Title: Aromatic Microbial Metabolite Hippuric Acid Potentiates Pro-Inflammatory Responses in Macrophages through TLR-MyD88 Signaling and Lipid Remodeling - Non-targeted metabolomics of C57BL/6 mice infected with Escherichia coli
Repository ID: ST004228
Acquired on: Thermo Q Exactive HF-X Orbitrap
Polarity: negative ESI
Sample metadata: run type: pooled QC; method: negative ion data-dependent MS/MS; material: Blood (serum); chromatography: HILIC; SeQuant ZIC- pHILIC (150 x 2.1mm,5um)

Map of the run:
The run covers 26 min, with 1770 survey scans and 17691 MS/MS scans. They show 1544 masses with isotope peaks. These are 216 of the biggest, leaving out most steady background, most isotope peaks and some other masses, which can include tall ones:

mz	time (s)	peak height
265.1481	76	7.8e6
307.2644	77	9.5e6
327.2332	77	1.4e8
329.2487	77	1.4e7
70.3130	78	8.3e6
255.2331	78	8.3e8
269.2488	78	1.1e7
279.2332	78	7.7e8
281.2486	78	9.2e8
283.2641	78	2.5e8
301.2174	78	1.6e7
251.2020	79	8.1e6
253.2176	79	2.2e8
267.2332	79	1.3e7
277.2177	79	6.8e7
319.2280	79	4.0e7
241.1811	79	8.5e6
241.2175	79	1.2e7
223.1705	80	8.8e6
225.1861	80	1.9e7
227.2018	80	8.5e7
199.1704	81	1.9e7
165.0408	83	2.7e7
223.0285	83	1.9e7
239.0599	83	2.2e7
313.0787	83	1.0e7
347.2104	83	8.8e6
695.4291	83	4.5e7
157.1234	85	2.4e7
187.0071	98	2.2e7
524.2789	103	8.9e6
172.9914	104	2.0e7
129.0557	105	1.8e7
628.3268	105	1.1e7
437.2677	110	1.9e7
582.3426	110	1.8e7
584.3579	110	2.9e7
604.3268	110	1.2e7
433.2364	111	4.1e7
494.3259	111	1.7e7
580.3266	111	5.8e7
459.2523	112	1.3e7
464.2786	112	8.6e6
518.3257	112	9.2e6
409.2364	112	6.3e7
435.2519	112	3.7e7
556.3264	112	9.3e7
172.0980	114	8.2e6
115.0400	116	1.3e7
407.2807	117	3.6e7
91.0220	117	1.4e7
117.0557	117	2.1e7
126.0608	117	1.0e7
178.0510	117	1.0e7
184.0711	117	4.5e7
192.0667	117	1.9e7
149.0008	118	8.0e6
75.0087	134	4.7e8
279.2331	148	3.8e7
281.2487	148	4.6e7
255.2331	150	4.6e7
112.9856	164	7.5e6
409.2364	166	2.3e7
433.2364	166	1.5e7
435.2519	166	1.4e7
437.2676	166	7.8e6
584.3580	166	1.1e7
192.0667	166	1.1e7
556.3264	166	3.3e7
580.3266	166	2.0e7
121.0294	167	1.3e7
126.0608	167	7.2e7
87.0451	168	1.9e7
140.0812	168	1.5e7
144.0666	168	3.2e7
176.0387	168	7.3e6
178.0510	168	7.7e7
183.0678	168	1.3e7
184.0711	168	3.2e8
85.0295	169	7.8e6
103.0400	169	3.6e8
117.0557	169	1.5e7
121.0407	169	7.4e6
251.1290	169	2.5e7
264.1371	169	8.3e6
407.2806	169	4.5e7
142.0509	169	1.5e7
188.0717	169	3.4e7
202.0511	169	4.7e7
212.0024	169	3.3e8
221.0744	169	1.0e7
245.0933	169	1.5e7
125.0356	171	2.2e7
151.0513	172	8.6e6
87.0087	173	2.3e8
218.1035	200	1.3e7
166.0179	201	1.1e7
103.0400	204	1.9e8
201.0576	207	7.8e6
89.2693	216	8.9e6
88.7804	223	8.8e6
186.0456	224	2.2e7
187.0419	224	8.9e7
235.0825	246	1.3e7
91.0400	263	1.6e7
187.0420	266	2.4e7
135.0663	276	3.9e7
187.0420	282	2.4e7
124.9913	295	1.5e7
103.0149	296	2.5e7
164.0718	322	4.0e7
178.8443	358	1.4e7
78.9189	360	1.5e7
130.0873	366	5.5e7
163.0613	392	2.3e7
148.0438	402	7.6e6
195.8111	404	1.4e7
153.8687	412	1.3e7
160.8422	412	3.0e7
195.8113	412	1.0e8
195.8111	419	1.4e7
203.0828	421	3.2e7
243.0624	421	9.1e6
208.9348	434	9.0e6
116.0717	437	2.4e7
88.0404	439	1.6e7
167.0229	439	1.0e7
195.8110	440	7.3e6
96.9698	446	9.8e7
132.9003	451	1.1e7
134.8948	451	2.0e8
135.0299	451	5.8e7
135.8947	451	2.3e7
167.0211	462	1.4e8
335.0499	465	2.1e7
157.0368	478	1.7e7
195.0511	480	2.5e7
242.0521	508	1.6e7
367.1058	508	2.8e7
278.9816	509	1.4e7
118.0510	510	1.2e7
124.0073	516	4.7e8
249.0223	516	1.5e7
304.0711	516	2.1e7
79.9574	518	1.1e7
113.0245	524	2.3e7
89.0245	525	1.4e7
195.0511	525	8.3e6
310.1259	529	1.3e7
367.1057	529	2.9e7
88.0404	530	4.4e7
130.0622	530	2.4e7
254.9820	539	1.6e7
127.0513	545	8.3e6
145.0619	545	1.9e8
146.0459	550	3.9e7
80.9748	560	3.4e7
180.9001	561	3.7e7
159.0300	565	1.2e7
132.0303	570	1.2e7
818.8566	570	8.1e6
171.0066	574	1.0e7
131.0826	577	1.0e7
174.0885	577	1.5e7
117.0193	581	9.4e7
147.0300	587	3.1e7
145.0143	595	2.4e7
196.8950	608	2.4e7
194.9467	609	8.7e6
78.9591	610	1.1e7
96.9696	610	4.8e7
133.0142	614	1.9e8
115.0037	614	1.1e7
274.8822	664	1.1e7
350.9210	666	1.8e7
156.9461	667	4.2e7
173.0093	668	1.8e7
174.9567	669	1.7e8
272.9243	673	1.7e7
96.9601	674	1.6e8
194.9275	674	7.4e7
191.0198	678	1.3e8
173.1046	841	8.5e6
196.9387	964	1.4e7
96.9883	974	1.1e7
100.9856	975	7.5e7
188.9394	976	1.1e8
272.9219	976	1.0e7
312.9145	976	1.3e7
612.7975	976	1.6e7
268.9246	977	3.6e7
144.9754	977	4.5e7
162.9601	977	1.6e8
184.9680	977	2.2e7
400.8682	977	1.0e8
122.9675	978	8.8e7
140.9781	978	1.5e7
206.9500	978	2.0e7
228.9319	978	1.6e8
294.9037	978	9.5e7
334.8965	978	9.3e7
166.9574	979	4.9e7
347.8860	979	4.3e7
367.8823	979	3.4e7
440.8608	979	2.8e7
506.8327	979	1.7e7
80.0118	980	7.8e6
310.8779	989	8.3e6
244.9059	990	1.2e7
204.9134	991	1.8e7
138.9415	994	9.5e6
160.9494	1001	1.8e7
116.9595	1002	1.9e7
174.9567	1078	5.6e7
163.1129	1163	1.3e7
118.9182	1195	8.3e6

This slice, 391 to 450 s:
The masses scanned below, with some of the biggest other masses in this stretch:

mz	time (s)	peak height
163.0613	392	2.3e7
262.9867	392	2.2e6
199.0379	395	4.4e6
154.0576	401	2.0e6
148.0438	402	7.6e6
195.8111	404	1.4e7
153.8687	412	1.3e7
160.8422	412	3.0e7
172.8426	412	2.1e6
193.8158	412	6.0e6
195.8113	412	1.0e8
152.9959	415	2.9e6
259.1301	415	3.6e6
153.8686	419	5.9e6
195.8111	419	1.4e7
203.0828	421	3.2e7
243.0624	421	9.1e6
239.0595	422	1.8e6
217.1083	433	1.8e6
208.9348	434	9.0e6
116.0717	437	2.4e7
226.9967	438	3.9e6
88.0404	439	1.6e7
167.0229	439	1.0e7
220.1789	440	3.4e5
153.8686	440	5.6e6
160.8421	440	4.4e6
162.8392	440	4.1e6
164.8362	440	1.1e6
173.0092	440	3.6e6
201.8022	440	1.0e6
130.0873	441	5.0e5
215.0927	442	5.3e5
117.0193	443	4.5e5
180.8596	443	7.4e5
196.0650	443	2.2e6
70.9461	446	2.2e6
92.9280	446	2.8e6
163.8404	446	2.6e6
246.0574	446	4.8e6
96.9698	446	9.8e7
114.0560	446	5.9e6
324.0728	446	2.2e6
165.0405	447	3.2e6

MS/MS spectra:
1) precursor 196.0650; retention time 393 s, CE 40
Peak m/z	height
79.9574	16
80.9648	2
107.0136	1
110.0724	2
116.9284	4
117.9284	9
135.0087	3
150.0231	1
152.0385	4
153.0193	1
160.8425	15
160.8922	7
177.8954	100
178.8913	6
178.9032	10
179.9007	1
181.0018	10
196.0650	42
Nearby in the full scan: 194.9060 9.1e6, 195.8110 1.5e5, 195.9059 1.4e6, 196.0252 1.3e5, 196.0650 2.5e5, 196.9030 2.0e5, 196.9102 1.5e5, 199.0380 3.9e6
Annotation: Composition C6H14NO4S-; not identified further. The spectrum may be mixed.

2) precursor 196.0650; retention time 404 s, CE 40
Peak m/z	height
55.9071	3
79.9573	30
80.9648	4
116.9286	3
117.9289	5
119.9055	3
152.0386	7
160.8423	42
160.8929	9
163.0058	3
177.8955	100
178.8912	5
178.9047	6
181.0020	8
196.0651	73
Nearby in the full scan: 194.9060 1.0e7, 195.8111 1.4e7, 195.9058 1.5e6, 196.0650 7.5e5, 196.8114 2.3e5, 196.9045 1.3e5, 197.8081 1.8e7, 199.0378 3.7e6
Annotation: Composition C6H14NO4S-; not identified further. The spectrum may be mixed.

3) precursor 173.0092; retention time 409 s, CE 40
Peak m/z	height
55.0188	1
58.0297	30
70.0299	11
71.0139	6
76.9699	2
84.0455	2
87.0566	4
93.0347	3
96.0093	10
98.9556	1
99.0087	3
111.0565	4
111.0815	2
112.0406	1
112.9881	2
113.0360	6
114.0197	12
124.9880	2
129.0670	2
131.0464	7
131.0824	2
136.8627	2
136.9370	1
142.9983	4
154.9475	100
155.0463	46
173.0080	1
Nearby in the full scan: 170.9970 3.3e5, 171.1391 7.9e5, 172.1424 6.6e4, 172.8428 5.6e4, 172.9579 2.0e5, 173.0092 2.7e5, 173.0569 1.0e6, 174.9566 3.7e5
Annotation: Likely formula C6H6O6 ([M-H]-, ion C6H5O6-). Some main peaks are unassigned, so the spectrum may be mixed. The spectrum may be mixed.

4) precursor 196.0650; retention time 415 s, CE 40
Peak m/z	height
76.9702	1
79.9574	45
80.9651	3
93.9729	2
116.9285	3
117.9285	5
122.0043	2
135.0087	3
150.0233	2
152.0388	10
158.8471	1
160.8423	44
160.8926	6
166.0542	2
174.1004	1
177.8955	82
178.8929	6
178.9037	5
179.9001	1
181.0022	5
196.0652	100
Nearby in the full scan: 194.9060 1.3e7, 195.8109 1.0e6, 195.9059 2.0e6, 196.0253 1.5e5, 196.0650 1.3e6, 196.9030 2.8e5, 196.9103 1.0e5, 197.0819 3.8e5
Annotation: Composition C6H14NO4S-; not identified further. The spectrum may be mixed.

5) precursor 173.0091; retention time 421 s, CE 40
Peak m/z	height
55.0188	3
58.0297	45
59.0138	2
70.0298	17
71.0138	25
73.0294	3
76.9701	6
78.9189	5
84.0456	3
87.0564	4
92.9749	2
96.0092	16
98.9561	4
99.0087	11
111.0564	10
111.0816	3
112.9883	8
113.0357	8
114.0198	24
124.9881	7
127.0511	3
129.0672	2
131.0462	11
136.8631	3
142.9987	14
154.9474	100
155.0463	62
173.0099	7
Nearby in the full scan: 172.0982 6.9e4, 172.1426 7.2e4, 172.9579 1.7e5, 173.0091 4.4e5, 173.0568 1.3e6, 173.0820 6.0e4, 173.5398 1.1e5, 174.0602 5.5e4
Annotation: Likely formula C6H6O6 ([M-H]-, ion C6H5O6-). Some main peaks are unassigned, so the spectrum may be mixed. The spectrum may be mixed.

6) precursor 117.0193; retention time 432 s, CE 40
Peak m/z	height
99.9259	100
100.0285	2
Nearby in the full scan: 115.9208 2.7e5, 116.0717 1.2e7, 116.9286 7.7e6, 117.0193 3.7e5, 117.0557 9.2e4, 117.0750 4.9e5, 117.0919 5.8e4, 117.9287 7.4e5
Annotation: Best ion formula, uncertain: C4H5O4-. This scan alone may not settle the call. The spectrum may be mixed.

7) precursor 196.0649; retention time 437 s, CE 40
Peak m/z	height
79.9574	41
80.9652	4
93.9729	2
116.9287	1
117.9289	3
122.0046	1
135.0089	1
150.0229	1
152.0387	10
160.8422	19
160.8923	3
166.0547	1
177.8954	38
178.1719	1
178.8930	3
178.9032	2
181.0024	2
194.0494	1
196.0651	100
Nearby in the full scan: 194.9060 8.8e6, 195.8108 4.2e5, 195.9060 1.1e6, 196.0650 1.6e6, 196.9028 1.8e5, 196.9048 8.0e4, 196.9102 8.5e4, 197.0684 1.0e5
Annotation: Likely 3-[2-hydroxyethyl(methyl)amino]propane-1-sulfonic acid, CN(CCO)CCCS(=O)(=O)O (C6H15NO4S, [M-H]-). The spectrum may be mixed.

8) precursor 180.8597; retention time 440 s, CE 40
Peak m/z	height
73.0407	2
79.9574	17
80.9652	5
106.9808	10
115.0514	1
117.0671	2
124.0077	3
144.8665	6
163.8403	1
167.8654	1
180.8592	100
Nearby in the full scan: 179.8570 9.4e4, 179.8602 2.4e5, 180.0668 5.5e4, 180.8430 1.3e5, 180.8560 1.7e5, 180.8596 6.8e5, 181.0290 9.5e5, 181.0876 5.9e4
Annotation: Likely inorganic or metal-containing ion. The spectrum may be mixed.

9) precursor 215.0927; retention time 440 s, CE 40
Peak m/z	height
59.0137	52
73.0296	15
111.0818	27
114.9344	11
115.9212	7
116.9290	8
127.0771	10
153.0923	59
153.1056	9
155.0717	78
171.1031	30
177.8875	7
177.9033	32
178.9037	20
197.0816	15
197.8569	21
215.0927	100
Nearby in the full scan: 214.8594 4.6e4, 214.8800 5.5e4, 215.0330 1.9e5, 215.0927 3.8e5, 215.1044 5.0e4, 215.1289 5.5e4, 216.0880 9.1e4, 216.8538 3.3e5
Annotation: Composition C10H15O5-; not identified further.
Peak formulas, by exact mass:
- 215.0927: precursor
- 197.0816: C10H13O4- (loss of H2O)
- 171.1031: C9H15O3- (loss of CO2)
- 155.0717: C8H11O3- (loss of C2H4O2)
- 153.0923: C9H13O2- (loss of CH2O3)
- 127.0771: C7H11O2- (loss of C3H4O3)
- 111.0818: C7H11O- (loss of C3H4O4)
- 73.0296: C3H5O2- (loss of C7H10O3)
- 59.0137: C2H3O2- (loss of C8H12O3)

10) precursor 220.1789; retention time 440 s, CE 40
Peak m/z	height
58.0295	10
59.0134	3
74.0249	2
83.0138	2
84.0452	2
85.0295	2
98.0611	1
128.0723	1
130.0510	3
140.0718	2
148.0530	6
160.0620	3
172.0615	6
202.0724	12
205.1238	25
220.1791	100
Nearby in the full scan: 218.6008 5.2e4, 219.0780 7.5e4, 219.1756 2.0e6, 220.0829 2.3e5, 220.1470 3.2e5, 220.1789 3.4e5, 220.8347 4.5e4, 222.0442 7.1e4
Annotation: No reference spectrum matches. No formula scored well. The spectrum may be mixed.

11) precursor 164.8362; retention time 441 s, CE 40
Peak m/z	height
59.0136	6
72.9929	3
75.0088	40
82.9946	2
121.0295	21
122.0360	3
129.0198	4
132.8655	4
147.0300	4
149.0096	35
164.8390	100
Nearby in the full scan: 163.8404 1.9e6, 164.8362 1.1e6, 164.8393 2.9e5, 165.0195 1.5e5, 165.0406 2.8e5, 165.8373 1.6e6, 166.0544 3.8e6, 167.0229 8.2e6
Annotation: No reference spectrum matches. No formula scored well.

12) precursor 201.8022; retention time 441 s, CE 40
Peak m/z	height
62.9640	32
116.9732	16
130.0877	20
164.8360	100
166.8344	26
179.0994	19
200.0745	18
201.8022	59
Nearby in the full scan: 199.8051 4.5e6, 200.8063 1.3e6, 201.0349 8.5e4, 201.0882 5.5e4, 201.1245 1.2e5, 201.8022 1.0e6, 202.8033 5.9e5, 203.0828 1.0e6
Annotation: Likely inorganic or metal-containing ion.

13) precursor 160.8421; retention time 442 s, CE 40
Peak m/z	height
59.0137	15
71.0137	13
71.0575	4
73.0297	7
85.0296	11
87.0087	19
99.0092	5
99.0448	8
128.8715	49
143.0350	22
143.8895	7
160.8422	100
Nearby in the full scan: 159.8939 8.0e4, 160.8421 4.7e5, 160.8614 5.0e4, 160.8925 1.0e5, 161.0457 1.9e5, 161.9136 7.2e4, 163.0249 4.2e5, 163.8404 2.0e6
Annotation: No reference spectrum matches. No formula scored well.

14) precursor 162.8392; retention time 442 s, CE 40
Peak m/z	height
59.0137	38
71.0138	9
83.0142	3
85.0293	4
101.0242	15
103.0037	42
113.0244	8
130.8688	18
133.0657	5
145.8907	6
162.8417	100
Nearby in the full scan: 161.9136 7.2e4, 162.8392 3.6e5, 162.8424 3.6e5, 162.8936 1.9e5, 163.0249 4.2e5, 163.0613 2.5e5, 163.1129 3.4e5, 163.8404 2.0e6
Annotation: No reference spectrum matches. No formula scored well. The spectrum may be mixed.

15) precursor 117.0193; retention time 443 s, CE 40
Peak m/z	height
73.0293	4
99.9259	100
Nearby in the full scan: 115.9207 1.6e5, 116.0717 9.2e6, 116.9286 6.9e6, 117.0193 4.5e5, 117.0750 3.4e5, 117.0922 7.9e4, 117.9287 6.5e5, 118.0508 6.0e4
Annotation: Composition C4H5O4-; not identified further. The spectrum may be mixed.

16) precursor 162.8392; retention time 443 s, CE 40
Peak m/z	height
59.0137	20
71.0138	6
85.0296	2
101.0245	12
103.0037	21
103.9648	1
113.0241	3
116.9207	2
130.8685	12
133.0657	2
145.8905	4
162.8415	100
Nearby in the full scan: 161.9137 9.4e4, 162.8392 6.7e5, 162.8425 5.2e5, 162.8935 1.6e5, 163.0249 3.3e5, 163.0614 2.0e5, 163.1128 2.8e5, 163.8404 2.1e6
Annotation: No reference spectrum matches. No formula scored well. The spectrum may be mixed.

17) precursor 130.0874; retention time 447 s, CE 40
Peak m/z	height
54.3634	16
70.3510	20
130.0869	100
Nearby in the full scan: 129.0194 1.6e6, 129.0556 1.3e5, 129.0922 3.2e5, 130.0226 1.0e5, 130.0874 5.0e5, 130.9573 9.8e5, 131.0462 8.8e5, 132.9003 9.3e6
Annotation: Composition C6H12NO2-; not identified further. This scan alone may not settle the call.

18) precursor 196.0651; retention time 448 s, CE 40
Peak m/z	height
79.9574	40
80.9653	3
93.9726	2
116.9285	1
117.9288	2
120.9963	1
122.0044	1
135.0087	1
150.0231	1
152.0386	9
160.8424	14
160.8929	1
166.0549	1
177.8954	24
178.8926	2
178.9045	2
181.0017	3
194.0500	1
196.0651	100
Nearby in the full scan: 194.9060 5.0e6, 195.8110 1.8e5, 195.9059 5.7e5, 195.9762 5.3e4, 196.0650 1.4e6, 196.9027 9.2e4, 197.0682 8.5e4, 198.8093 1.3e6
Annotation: Likely 3-[2-hydroxyethyl(methyl)amino]propane-1-sulfonic acid, CN(CCO)CCCS(=O)(=O)O (C6H15NO4S, [M-H]-). Likely class: Organic sulfonic acids and derivatives.
Peak formulas, by exact mass:
- 196.0651: precursor
- 152.0386: C4H10NO3S- (loss of C2H4O)
- 80.9653: HO3S- (loss of C6H13NO)
Ranked candidates for C6H15NO4S [M-H]-:
- 3-[2-hydroxyethyl(methyl)amino]propane-1-sulfonic acid, CN(CCO)CCCS(=O)(=O)O (0.74)
- other (0.26)

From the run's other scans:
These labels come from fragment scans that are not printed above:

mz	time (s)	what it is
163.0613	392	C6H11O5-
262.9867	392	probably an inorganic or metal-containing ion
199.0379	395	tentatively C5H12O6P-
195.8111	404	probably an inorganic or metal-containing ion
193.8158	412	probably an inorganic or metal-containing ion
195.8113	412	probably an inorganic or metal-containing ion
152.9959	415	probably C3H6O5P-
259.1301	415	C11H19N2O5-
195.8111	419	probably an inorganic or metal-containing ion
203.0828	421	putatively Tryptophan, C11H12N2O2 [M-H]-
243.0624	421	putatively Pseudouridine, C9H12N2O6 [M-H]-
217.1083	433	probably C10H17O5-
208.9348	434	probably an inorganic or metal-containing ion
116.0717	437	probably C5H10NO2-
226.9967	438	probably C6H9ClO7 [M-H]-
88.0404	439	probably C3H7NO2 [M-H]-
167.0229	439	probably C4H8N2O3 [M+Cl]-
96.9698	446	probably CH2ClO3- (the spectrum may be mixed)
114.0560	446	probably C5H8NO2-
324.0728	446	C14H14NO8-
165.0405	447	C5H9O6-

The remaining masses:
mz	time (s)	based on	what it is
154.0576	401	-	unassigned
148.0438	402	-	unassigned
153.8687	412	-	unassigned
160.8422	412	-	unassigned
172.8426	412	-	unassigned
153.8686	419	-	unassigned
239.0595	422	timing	probably [M+Cl]- of the molecule that gives 203.0828 (putatively Tryptophan)
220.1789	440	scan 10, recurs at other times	unassigned (perhaps background, or a peak's tail)
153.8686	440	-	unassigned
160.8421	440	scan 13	unassigned
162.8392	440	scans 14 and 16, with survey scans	probably an isotope peak of 160.8421
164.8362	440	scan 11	unassigned
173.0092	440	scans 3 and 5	probably C6H6O6 [M-H]- (the spectrum may be mixed)
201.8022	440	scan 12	probably an inorganic or metal-containing ion
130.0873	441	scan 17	probably C6H12NO2-
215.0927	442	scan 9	C10H15O5-
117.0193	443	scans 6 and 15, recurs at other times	tentatively C4H5O4- (the spectrum may be mixed) (perhaps background, or a peak's tail)
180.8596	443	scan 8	probably an inorganic or metal-containing ion
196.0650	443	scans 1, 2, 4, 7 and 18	likely 3-[2-hydroxyethyl(methyl)amino]propane-1-sulfonic acid, C6H15NO4S [M-H]- (the spectrum may be mixed)
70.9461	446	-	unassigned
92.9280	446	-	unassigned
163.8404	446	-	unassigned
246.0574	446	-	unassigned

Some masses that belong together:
- At 421 s, 2 masses probably come from one molecule, putatively Tryptophan (C11H12N2O2): 203.0828 [M-H]- and 239.0595 [M+Cl]-.